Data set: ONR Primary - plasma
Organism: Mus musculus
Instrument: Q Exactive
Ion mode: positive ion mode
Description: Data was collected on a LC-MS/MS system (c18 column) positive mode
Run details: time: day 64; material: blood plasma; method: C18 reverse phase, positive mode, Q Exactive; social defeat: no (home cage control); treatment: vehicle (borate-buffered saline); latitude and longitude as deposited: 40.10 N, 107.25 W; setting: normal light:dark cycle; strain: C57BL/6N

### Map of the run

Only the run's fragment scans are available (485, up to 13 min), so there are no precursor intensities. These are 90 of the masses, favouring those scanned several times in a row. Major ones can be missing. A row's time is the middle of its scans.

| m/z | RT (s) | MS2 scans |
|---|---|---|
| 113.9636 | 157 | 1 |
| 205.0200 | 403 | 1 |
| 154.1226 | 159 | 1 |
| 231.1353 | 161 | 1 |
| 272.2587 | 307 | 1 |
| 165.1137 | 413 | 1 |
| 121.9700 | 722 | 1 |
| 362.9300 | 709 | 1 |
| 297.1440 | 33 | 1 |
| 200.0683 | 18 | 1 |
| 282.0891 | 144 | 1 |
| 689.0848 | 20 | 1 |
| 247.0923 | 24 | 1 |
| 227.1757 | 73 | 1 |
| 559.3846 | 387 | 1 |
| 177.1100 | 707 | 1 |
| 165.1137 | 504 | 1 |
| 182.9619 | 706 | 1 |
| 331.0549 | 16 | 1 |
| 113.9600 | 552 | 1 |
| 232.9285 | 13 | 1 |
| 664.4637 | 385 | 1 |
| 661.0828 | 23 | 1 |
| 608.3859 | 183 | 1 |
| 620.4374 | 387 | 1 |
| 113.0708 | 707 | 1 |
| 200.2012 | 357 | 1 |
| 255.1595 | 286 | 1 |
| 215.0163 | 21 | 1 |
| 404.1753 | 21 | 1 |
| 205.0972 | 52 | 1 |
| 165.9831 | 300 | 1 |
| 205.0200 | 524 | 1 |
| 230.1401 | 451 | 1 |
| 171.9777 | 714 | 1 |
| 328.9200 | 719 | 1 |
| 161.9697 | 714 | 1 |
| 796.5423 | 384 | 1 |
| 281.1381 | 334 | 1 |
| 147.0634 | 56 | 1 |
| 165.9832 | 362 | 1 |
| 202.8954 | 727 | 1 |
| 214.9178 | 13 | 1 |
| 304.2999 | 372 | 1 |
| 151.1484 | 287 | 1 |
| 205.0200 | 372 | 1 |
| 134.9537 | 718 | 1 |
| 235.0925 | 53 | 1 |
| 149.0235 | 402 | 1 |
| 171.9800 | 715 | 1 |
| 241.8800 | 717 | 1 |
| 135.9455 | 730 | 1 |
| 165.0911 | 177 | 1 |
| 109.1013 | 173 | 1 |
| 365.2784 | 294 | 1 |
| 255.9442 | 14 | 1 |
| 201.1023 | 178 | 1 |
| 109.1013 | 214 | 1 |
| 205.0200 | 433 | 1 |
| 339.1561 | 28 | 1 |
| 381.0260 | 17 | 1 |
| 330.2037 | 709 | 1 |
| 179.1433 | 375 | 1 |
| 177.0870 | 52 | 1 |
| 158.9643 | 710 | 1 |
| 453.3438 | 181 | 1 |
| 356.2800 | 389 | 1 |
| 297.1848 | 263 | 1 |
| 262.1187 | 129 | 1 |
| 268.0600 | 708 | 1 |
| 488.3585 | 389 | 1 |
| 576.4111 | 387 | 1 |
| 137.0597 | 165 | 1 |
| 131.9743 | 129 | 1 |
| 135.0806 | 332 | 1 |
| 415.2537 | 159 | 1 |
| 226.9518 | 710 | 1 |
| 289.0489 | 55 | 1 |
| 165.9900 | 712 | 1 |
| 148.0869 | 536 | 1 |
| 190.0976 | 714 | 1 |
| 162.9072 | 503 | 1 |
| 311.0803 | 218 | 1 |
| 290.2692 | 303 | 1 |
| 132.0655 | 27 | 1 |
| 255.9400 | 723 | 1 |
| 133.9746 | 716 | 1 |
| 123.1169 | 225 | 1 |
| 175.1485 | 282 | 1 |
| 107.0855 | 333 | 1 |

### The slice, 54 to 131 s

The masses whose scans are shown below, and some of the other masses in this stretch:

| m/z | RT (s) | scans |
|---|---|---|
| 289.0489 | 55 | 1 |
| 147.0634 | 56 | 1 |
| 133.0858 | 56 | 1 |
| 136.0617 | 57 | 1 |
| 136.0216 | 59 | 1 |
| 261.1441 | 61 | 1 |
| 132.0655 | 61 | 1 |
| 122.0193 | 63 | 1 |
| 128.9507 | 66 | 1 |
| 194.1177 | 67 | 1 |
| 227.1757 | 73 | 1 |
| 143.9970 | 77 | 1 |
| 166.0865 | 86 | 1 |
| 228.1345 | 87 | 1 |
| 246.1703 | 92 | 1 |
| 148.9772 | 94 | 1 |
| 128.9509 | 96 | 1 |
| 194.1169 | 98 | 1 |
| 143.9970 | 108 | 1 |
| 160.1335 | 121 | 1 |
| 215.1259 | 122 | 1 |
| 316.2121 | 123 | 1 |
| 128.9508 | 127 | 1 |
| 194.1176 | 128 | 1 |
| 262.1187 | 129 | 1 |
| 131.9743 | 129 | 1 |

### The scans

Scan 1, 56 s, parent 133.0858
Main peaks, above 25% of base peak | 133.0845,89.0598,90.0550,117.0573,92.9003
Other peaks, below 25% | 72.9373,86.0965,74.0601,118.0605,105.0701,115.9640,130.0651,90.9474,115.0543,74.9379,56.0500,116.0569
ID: Fragments with one fitting formula: 90.0550 C3H8NO2+, 89.0598 C4H9O2+, 74.0601 C3H8NO+, 56.0500 C3H6N+. Commonly read as 89.0598 (polyethylene glycol unit), though other structures fit. Formula: undetermined. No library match.

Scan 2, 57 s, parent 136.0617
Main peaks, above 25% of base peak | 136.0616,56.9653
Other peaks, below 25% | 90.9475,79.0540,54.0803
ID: Best ion formula, uncertain: C5H6N5+.

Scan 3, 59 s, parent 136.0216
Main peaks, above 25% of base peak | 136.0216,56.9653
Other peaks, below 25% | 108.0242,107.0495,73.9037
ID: Best ion formula, uncertain: C7H6NS+.

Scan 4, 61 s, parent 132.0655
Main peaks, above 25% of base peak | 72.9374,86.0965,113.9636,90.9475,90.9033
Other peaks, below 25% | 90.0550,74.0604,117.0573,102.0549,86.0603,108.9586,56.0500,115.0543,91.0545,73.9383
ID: Best ion formula, uncertain: C5H10NO3+. May be an in-source fragment. Much of the strong signal is not assigned to this ion.

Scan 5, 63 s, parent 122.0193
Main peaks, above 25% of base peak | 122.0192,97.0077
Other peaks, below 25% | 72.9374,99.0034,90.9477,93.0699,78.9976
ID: Reads as inorganic or metal-containing ion. A better scan would help confirm this.

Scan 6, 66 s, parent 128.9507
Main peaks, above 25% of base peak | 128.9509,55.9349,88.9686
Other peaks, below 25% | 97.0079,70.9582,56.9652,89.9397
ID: Reads as inorganic or metal-containing ion.

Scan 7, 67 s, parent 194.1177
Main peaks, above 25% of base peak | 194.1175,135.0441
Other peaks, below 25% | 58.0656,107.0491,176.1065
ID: [M]+ of C11H16NO2; best candidate, uncertain: (4-carboxyphenyl)methyl-trimethylazanium, C[N+](C)(C)Cc1ccc(C(=O)O)cc1.
Structure candidates for C11H16NO2 [M]+, most likely first: (4-carboxyphenyl)methyl-trimethylazanium, C[N+](C)(C)Cc1ccc(C(=O)O)cc1 58%; (3-carboxyphenyl)methyl-trimethylazanium, C[N+](C)(C)Cc1cccc(C(=O)O)c1 6%; not listed 36%
Fragment ions: 194.1175: C11H16NO2+ precursor; 135.0441: C8H7O2+ (C3H9N lost); 107.0491: C7H7O+ (C4H9NO lost); 58.0656: C3H8N+

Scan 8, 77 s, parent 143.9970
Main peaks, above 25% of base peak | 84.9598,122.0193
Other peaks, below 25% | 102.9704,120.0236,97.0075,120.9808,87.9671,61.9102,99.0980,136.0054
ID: Reads as inorganic or metal-containing ion. A better scan would help confirm this.

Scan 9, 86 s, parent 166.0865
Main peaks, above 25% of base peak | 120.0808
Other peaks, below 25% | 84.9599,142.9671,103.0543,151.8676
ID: Likely Phenylalanine, NC(Cc1ccccc1)C(=O)O (C9H11NO2, [M+H]+). Likely class: Carboxylic acids and derivatives.
Structure candidates for C9H11NO2 [M+H]+, most likely first: Phenylalanine, NC(Cc1ccccc1)C(=O)O 71%; not listed 29%
Fragment ions: 120.0808: C8H10N+ phenylalanine immonium

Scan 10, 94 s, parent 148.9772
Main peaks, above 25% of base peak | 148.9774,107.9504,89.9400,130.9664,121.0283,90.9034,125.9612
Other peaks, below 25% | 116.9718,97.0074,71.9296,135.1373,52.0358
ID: Reads as inorganic or metal-containing ion.

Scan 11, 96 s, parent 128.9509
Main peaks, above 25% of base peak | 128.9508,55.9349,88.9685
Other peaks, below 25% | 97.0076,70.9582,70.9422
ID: Reads as inorganic or metal-containing ion.

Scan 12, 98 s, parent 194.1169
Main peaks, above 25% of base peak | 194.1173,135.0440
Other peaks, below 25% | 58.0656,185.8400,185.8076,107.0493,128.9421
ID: [M]+ of C11H16NO2; best candidate, uncertain: (4-carboxyphenyl)methyl-trimethylazanium, C[N+](C)(C)Cc1ccc(C(=O)O)cc1.
Structure candidates for C11H16NO2 [M]+, most likely first: (4-carboxyphenyl)methyl-trimethylazanium, C[N+](C)(C)Cc1ccc(C(=O)O)cc1 58%; (3-carboxyphenyl)methyl-trimethylazanium, C[N+](C)(C)Cc1cccc(C(=O)O)c1 6%; not listed 36%
Fragment ions: 194.1173: C11H16NO2+ precursor; 135.0440: C8H7O2+ (C3H9N lost); 58.0656: C3H8N+

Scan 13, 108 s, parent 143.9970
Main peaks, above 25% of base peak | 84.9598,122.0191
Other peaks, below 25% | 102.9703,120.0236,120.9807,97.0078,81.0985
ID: Reads as inorganic or metal-containing ion. A better scan would help confirm this.

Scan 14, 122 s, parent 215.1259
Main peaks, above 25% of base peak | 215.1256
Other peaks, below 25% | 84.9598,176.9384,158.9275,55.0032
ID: Reads as inorganic or metal-containing ion.

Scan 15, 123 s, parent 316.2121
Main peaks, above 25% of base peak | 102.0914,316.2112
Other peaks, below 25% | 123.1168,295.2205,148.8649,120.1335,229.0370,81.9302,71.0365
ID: C16H30NO5+; most likely C16H29NO5 as [M+H]+. No structure assigned. A better scan would help confirm this.
Fragment ions: 316.2112: C16H30NO5+ precursor; 123.1168: C9H15+; 102.0914: C5H12NO+

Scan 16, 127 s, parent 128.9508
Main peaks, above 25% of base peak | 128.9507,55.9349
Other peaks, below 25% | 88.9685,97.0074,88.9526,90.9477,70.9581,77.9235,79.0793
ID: Reads as inorganic or metal-containing ion.

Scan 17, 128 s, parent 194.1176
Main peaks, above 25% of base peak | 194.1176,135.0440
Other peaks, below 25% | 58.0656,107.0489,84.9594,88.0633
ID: [M]+ of C11H16NO2; best candidate, uncertain: (4-carboxyphenyl)methyl-trimethylazanium, C[N+](C)(C)Cc1ccc(C(=O)O)cc1.
Structure candidates for C11H16NO2 [M]+, most likely first: (4-carboxyphenyl)methyl-trimethylazanium, C[N+](C)(C)Cc1ccc(C(=O)O)cc1 58%; (3-carboxyphenyl)methyl-trimethylazanium, C[N+](C)(C)Cc1cccc(C(=O)O)c1 6%; not listed 36%
Fragment ions: 194.1176: C11H16NO2+ precursor; 135.0440: C8H7O2+ (C3H9N lost); 107.0489: C7H7O+ (C4H9NO lost); 58.0656: C3H8N+

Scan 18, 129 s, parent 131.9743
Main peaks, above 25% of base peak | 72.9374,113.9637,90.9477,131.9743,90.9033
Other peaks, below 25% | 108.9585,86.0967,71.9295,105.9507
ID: Reads as inorganic or metal-containing ion.

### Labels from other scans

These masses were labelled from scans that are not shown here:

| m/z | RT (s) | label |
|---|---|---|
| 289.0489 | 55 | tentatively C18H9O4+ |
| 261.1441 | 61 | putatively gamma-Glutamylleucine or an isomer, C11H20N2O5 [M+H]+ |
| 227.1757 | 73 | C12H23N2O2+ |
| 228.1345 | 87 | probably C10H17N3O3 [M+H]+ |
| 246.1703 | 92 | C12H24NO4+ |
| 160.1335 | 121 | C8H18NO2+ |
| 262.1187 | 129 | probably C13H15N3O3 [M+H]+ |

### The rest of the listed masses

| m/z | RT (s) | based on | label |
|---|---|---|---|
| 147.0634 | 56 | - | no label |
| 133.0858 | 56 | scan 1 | no label |
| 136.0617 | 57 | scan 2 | tentatively C5H6N5+ |
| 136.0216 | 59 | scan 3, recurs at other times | tentatively C7H6NS+ (perhaps background, or a peak's tail) |
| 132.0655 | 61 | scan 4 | tentatively C5H10NO3+ (the spectrum may be mixed) |
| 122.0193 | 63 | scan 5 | probably an inorganic or metal-containing ion |
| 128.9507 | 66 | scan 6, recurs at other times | probably an inorganic or metal-containing ion (perhaps background, or a peak's tail) |
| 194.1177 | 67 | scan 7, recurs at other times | tentatively (4-carboxyphenyl)methyl-trimethylazanium, C11H16NO2 [M]+, usually a lab contaminant (perhaps background, or a peak's tail) |
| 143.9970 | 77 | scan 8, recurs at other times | probably an inorganic or metal-containing ion (perhaps background, or a peak's tail) |
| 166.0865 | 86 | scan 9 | likely Phenylalanine, C9H11NO2 [M+H]+ |
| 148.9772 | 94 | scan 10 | probably an inorganic or metal-containing ion |
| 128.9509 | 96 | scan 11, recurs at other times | probably an inorganic or metal-containing ion (perhaps background, or a peak's tail) |
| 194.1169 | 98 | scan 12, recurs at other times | tentatively (4-carboxyphenyl)methyl-trimethylazanium, C11H16NO2 [M]+, usually a lab contaminant (perhaps background, or a peak's tail) |
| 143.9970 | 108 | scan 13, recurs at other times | probably an inorganic or metal-containing ion (perhaps background, or a peak's tail) |
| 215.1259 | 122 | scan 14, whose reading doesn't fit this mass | no label |
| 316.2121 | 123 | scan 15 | probably C16H29NO5 [M+H]+ |
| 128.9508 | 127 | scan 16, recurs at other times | probably an inorganic or metal-containing ion (perhaps background, or a peak's tail) |
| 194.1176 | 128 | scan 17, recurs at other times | tentatively (4-carboxyphenyl)methyl-trimethylazanium, C11H16NO2 [M]+, usually a lab contaminant (perhaps background, or a peak's tail) |
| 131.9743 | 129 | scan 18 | probably an inorganic or metal-containing ion |